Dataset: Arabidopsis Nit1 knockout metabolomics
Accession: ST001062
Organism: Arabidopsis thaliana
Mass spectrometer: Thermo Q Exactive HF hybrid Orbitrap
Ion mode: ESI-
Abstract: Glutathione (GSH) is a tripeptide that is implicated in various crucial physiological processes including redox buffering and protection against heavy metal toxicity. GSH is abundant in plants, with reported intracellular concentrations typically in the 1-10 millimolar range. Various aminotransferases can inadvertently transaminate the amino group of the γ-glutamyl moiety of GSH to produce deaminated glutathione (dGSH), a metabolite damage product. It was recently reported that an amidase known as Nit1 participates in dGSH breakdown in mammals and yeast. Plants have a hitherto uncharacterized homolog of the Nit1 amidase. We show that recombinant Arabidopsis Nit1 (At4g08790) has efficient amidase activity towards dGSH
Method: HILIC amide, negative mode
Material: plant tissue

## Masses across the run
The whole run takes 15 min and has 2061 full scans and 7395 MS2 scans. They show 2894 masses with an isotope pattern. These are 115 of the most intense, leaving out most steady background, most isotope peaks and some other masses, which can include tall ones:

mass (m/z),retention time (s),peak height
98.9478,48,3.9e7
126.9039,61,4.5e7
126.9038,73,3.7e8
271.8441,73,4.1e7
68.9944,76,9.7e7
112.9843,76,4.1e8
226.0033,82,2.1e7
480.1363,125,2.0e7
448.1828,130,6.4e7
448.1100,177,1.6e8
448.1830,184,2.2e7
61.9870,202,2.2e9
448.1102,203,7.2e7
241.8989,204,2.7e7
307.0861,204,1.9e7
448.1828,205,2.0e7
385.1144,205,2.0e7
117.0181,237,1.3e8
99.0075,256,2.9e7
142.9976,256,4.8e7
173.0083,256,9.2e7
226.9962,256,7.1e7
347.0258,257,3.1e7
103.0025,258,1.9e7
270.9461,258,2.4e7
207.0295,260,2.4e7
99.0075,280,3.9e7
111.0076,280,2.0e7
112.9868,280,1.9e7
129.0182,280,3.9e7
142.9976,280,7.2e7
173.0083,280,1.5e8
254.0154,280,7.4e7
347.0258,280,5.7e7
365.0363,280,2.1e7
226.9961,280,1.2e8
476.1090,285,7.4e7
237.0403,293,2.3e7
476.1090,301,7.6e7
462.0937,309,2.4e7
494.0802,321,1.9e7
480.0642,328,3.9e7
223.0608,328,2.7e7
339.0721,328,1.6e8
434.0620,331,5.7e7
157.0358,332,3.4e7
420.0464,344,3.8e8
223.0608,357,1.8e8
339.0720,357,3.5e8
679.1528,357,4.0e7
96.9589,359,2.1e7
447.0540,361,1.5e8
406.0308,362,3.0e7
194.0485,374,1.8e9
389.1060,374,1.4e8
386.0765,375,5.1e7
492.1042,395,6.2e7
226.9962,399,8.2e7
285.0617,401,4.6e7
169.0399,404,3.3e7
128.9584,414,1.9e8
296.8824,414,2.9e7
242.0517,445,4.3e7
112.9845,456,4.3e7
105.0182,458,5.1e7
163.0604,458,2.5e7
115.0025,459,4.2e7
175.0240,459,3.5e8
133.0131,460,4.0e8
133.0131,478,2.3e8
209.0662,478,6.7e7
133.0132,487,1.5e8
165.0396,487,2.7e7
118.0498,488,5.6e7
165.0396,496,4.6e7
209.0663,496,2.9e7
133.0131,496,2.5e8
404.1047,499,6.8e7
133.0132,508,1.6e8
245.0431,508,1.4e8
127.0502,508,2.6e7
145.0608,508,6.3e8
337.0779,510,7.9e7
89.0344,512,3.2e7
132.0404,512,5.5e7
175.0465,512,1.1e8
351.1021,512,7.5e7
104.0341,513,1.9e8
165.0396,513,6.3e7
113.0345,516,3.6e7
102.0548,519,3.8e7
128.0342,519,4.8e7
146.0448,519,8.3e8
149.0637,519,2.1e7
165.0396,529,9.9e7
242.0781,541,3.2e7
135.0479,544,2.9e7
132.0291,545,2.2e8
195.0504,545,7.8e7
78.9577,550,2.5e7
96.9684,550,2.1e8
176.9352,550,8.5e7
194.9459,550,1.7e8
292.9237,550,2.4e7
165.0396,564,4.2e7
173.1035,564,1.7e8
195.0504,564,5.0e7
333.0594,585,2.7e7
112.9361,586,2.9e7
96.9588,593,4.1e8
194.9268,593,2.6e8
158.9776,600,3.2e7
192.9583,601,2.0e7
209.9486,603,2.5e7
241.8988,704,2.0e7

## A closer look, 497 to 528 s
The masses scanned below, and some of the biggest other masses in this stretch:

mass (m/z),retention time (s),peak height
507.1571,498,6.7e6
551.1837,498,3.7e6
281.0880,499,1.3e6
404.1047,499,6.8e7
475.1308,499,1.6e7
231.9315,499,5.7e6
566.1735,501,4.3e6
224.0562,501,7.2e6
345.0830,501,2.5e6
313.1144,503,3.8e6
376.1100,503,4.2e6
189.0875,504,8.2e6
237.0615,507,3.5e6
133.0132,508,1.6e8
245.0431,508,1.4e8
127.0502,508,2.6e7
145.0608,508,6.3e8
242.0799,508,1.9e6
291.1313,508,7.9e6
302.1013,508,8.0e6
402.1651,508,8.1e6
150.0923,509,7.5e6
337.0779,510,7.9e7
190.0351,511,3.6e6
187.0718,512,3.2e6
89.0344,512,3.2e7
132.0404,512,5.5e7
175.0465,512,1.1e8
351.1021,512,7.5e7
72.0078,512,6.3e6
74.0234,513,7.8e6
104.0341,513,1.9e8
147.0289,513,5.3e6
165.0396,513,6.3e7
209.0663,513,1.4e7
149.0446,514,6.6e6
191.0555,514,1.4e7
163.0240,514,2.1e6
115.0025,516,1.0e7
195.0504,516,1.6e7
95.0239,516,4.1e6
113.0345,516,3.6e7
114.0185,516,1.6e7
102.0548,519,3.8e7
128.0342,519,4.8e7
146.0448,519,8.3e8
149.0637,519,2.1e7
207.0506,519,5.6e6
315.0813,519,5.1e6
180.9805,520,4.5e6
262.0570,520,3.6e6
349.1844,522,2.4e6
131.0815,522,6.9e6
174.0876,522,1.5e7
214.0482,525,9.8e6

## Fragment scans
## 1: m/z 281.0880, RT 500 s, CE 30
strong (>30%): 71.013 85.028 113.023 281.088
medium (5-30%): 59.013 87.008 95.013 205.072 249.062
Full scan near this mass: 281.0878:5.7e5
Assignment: C10H17O9-; most likely C10H18O9 as [M-H]-. No structure assigned.
Peaks: 59.013: C2H3O2-; 71.013: C3H3O2-; 85.028: C4H5O2-; 87.008: C3H3O3-; 95.013: C5H3O2-; 113.023: C5H5O3-; 249.062: C9H13O8-; 281.088: C10H17O9- precursor

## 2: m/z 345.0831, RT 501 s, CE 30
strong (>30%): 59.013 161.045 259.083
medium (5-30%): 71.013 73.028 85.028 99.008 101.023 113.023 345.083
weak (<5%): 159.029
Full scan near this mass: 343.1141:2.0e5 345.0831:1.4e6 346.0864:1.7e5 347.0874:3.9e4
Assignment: Composition C14H17O10-; not identified further.
Peaks: 59.013: C2H3O2-; 71.013: C3H3O2-; 73.028: C3H5O2-; 85.028: C4H5O2-; 99.008: C4H3O3-; 101.023: C4H5O3-; 113.023: C5H5O3-; 159.029: C6H7O5-; 161.045: C6H9O5-; 259.083: C11H15O7-; 345.083: C14H17O10- precursor

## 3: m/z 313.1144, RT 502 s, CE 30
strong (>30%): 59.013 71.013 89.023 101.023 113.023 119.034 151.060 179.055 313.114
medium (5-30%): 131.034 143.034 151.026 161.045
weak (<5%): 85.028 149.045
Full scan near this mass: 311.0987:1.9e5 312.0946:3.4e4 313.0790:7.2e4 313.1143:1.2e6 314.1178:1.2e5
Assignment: Composition C11H21O10-; not identified further.
Peaks: 59.013: C2H3O2-; 71.013: C3H3O2-; 85.028: C4H5O2-; 89.023: C3H5O3-; 101.023: C4H5O3-; 113.023: C5H5O3-; 119.034: C4H7O4-; 131.034: C5H7O4-; 143.034: C6H7O4-; 149.045: C5H9O5-; 151.060: C5H11O5-; 161.045: C6H9O5-; 179.055: C6H11O6-; 313.114: C11H21O10- precursor

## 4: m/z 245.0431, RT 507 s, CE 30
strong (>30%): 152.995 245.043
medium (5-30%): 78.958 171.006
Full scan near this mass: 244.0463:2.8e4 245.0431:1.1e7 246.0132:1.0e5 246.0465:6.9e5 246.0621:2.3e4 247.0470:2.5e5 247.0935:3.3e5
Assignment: Composition C6H14O8P-; not identified further.
Peaks: 78.958: O3P-; 152.995: C3H6O5P-; 171.006: C3H8O6P-; 245.043: C6H14O8P- precursor

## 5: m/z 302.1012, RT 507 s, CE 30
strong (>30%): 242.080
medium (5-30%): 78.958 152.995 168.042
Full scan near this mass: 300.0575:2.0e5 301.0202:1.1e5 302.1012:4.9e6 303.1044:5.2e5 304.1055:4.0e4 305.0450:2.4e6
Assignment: Composition C9H21NO8P-; not identified further. Likely class: Organic phosphoric acids and derivatives.
Peaks: 78.958: O3P-; 152.995: C3H6O5P-; 168.042: C4H11NO4P-; 242.080: C7H17NO6P-
Chance of each structure: Glycero-3-phosphocholine, C[N+](C)(C)CCOP(=O)([O-])OCC(O)CO as [M+HCOO]- (28%); CN(C)CCOP(=O)(O)OCC(O)CO as [M+CH3COO]- (9%); beta-glycerylphosphocholine, C[N+](C)(C)CCOP(=O)([O-])OC(CO)CO as [M+HCOO]- (5%); none of these (58%)

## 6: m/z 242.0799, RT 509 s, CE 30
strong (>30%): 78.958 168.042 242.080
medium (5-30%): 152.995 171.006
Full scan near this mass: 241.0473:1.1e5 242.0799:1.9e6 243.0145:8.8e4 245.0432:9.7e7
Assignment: Appears at about the same time as scan 5, whose fragments include this mass, so it may be a piece broken off in the ion source. From this scan alone: Composition C7H17NO6P-; not identified further.
Peaks: 78.958: O3P-; 152.995: C3H6O5P-; 168.042: C4H11NO4P-; 171.006: C3H8O6P-; 242.080: C7H17NO6P- precursor

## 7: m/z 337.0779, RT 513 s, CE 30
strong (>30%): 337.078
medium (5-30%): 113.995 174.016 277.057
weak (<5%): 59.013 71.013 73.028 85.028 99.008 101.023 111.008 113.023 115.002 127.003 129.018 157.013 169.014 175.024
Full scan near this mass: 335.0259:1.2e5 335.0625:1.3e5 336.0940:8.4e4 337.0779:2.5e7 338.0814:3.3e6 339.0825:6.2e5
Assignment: [M-H]- of C12H18O11. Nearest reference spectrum ascorbyl glucoside, O=C1OC(C(O)CO)C(O)=C1OC1OC(CO)C(O)C(O)C1O; the fit is partial, so an isomer is as likely. (Lipids and lipid-like molecules / Fatty Acyls).
Peaks: 59.013: C2H3O2-; 71.013: C3H3O2-; 73.028: C3H5O2-; 85.028: C4H5O2-; 99.008: C4H3O3-; 101.023: C4H5O3-; 111.008: C5H3O3-; 113.023: C5H5O3-; 115.002: C4H3O4-; 127.003: C5H3O4-; 129.018: C5H5O4-; 157.013: C6H5O5-; 277.057: C10H13O9-; 337.078: C12H17O11- precursor

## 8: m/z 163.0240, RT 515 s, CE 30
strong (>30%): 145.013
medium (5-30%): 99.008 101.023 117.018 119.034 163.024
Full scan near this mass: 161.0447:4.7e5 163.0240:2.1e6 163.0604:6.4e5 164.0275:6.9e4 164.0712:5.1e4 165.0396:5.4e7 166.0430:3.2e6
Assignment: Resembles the [M-H]- spectrum of 3-Hydroxyglutaric acid (O=C(O)CC(O)CC(=O)O, m/z 147.0299); the precursor differs by +O. Formula C5H8O6, [M-H]-. Likely change: an extra oxygen (hydroxylated or oxidized form). The formula is firmer than the structure.
Peaks: 101.023: C4H5O3-; 117.018: C4H5O4-; 119.034: C4H7O4-; 145.013: C5H5O5-; 163.024: C5H7O6- precursor

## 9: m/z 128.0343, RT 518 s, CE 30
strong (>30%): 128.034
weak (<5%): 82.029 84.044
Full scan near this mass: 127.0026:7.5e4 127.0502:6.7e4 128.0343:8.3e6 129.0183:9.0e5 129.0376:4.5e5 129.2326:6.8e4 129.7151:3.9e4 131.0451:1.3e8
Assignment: Composition C5H6NO3-; not identified further. Likely class: Carboxylic acids and derivatives.
Peaks: 82.029: C4H4NO-; 84.044: C4H6NO-; 128.034: C5H6NO3- precursor

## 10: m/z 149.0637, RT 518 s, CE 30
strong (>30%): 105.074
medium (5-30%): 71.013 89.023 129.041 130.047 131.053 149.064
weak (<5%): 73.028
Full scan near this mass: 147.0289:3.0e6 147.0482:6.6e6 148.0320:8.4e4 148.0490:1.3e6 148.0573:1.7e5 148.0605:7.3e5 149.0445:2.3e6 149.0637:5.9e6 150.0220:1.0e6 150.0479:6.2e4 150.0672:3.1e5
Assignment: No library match. Formula candidates: C6H13O2S-, score 0.62. Top candidate: [M-H]- of C6H14O2S. Under C6H13O2S-: peaks explained: 131.053 C6H11OS-, 105.074 C5H13S-, 73.028 C3H5O2-, 71.013 C3H3O2-. Losses from the precursor: H2O to 131.053, CO2 to 105.074.

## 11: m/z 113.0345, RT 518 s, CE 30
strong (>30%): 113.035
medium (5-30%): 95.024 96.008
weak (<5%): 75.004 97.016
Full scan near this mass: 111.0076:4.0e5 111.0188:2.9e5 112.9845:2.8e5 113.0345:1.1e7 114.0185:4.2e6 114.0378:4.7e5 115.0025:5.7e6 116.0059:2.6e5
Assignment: C4H5N2O2-; most likely C4H6N2O2 as [M-H]-. No structure assigned.
Peaks: 95.024: C4H3N2O-; 96.008: C4H2NO2-; 113.035: C4H5N2O2- precursor
Chance of each structure for C4H6N2O2 [M-H]-: 3-amino-5-hydroxy-3,4-dihydropyrrol-2-one, NC1CC(O)=NC1=O (14%); 1,6-dihydropyrimidine-2,6-diol, OC1=NC=CC(O)N1 (5%); 2,5-Diketopiperazine, OC1=NCC(O)=NC1 (4%); none of these (77%)

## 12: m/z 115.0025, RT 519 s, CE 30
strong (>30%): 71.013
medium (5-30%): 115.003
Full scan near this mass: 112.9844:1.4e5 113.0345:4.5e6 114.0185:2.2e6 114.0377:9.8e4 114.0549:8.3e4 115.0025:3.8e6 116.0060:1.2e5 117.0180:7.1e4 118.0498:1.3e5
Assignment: C4H3O4-; most likely C4H4O4 as [M-H]-. No structure assigned. This scan alone may not settle the call.
Peaks: 71.013: C3H3O2-; 115.003: C4H3O4- precursor
Chance of each structure for C4H4O4 [M-H]-: Fumaric acid, O=C(O)C=CC(=O)O (10%); none of these (90%)

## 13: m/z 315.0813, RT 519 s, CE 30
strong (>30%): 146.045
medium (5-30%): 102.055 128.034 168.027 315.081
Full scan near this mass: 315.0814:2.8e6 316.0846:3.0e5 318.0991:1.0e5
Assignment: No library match. Formula candidates: C12H15N2O8-, score 0.40. Fragments with one fitting formula: 102.055 C4H8NO2-.

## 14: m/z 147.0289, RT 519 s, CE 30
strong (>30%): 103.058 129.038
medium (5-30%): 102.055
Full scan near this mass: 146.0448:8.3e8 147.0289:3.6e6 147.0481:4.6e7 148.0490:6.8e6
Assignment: Composition C5H7O5-; not identified further. Some main peaks are unassigned, so the spectrum may be mixed. The spectrum may be mixed.

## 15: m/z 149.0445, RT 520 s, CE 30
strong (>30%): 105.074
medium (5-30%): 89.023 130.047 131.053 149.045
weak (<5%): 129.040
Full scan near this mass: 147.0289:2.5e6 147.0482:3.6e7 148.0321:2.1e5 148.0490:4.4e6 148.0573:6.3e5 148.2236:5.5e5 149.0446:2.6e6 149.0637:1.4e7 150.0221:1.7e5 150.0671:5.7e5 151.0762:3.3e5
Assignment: Composition C5H9O5-; not identified further. Another ion of the same compound would help confirm this. Some main peaks are unassigned, so the spectrum may be mixed. The spectrum may be mixed.

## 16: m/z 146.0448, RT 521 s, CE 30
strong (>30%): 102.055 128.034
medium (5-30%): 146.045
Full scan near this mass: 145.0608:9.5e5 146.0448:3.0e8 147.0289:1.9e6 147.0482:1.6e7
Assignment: Best structure, with high confidence: glutamic acid, NC(CCC(=O)O)C(=O)O (C5H9NO4, [M-H]-). Likely class: Carboxylic acids and derivatives.
Peaks: 102.055: C4H8NO2-; 128.034: C5H6NO3-; 146.045: C5H8NO4- precursor
Chance of each structure for C5H9NO4 [M-H]-: glutamic acid, NC(CCC(=O)O)C(=O)O (96%); none of these (4%)

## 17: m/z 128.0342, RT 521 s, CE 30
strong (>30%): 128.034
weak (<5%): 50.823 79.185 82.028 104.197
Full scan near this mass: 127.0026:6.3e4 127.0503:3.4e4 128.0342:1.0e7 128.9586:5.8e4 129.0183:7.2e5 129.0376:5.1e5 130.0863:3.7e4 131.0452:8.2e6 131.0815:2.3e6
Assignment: Comes out with scan 16, whose fragments include this mass, so it may be a piece broken off in the ion source. Going by this scan only: Composition C5H6NO3-; not identified further. This scan alone may not settle the call.

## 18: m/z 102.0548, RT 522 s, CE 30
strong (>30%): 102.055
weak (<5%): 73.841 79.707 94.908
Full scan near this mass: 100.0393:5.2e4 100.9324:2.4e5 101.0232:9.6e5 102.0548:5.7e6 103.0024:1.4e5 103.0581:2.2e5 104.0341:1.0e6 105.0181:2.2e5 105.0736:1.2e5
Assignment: Comes out with scan 16, whose fragments include this mass, so it may be a piece formed before the scan. Without that clue: Composition C4H8NO2-; not identified further. Possibly formed in the source.

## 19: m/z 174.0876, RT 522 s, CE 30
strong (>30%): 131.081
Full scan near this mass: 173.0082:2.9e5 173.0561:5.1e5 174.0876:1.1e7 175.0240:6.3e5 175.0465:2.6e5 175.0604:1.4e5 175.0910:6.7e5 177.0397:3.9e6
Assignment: Likely Citrulline, NC(=O)NCCCC(N)C(=O)O (C6H13N3O3, [M-H]-). Likely class: Carboxylic acids and derivatives.
Peaks: 131.081: C5H11N2O2-
Chance of each structure for C6H13N3O3 [M-H]-: Citrulline, NC(=O)NCCCC(N)C(=O)O (78%); none of these (22%)

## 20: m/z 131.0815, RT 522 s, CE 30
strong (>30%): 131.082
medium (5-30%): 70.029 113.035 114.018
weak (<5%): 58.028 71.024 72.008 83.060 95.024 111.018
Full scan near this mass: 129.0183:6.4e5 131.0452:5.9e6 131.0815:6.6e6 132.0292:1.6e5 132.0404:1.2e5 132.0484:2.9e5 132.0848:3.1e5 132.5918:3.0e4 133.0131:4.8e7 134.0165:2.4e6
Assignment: Appears at about the same time as scan 19, whose fragments include this mass, so it may be a piece broken off in the ion source. Going by this scan only: Composition C5H11N2O2-; not identified further.

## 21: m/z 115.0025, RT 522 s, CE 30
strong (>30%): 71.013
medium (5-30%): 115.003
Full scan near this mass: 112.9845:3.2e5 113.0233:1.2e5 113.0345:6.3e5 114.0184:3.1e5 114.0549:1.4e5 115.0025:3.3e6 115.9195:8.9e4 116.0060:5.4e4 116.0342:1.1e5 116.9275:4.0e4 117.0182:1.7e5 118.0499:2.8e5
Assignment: C4H3O4-; most likely C4H4O4 as [M-H]-. No structure assigned. This scan alone may not settle the call.
Peaks: 71.013: C3H3O2-; 115.003: C4H3O4- precursor
Chance of each structure for C4H4O4 [M-H]-: Fumaric acid, O=C(O)C=CC(=O)O (33%); 2-oxooxetane-3-carboxylic acid, O=C(O)C1COC1=O (4%); 3-hydroxy-4-oxobut-2-enoic acid, O=CC(O)=CC(=O)O (3%); none of these (60%)

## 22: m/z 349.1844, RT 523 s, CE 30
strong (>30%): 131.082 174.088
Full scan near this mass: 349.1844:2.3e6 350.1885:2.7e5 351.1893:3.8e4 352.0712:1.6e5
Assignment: Tentative composition C12H25N6O6-. Likely class: Carboxylic acids and derivatives.
Peaks: 131.082: C5H11N2O2-; 174.088: C6H12N3O3-

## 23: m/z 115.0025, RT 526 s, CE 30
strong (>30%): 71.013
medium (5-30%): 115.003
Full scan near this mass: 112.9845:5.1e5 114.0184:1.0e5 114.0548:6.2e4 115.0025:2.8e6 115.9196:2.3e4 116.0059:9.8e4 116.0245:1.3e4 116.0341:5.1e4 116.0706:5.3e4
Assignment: C4H3O4-; most likely C4H4O4 as [M-H]-. No structure assigned. This scan alone may not settle the call.
Peaks: 71.013: C3H3O2-; 115.003: C4H3O4- precursor
Chance of each structure for C4H4O4 [M-H]-: Fumaric acid, O=C(O)C=CC(=O)O (33%); 2-oxooxetane-3-carboxylic acid, O=C(O)C1COC1=O (4%); 3-hydroxy-4-oxobut-2-enoic acid, O=CC(O)=CC(=O)O (3%); none of these (60%)

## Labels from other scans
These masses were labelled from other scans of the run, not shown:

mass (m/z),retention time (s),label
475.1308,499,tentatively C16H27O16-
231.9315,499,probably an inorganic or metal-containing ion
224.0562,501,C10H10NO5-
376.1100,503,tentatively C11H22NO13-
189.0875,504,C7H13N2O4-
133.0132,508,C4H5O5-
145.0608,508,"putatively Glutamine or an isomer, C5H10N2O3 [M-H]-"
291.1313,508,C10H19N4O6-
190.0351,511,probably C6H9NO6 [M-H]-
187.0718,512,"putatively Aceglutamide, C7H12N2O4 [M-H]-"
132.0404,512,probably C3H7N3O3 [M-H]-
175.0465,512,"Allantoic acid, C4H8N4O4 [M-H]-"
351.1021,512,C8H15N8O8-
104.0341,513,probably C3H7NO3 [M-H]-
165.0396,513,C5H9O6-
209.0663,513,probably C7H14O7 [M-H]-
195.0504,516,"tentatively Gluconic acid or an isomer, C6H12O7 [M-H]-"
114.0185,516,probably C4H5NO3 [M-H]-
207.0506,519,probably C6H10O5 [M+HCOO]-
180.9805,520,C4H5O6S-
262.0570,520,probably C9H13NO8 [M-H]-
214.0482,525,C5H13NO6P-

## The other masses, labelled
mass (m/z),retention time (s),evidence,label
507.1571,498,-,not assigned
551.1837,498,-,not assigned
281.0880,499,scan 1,probably C10H18O9 [M-H]-
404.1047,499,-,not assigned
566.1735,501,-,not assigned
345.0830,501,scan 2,C14H17O10-
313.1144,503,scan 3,C11H21O10-
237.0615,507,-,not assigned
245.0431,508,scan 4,C6H14O8P-
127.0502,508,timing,probably [M-H-H2O]- of the molecule that gives 145.0608 (putatively Glutamine or an isomer)
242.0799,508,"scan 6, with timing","C7H17NO6P-, probably an in-source fragment of the molecule that gives 302.1013 (C9H21NO8P-)"
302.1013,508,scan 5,C9H21NO8P-
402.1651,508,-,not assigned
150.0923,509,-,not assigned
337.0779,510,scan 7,"tentatively ascorbyl glucoside or an isomer, C12H18O11 [M-H]-"
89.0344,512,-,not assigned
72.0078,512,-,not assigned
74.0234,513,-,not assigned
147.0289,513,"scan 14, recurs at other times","probably C5H7O5- (the spectrum may be mixed) (perhaps background, or a peak's tail)"
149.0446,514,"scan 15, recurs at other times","probably C5H9O5- (the spectrum may be mixed) (perhaps background, or a peak's tail)"
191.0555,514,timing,probably [M-H-H2O]- of the molecule that gives 209.0663 (C7H14O7)
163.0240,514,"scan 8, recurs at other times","probably C5H8O6 [M-H]- (perhaps background, or a peak's tail)"
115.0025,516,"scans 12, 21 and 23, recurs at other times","probably C4H4O4 [M-H]- (perhaps background, or a peak's tail)"
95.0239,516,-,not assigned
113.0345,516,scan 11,probably C4H6N2O2 [M-H]-
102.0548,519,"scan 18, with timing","C4H8NO2-, probably an in-source fragment of the molecule that gives 146.0448 (glutamic acid)"
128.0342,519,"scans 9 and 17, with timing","C5H6NO3-, probably an in-source fragment of the molecule that gives 146.0448 (glutamic acid)"
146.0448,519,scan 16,"glutamic acid, C5H9NO4 [M-H]-"
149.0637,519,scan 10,not assigned
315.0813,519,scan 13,not assigned
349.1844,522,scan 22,tentatively C12H25N6O6-
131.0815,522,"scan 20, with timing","C5H11N2O2-, probably an in-source fragment of the molecule that gives 174.0876 (likely Citrulline)"
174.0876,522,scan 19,"likely Citrulline, C6H13N3O3 [M-H]-"

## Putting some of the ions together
- At 508 s, 2 masses probably come from one molecule, putatively Glutamine or an isomer (C5H10N2O3): 145.0608 [M-H]- and 127.0502 [M-H-H2O]-.
- At 513 s, 2 masses probably come from one molecule, C7H14O7: 209.0663 [M-H]- and 191.0555 [M-H-H2O]-.
- At 519 s, 3 masses probably come from one molecule, glutamic acid (C5H9NO4): 146.0448 [M-H]-, 102.0548 fragment and 128.0342 fragment.
- At 522 s, 2 masses probably come from one molecule, likely Citrulline (C6H13N3O3): 174.0876 [M-H]- and 131.0815 fragment.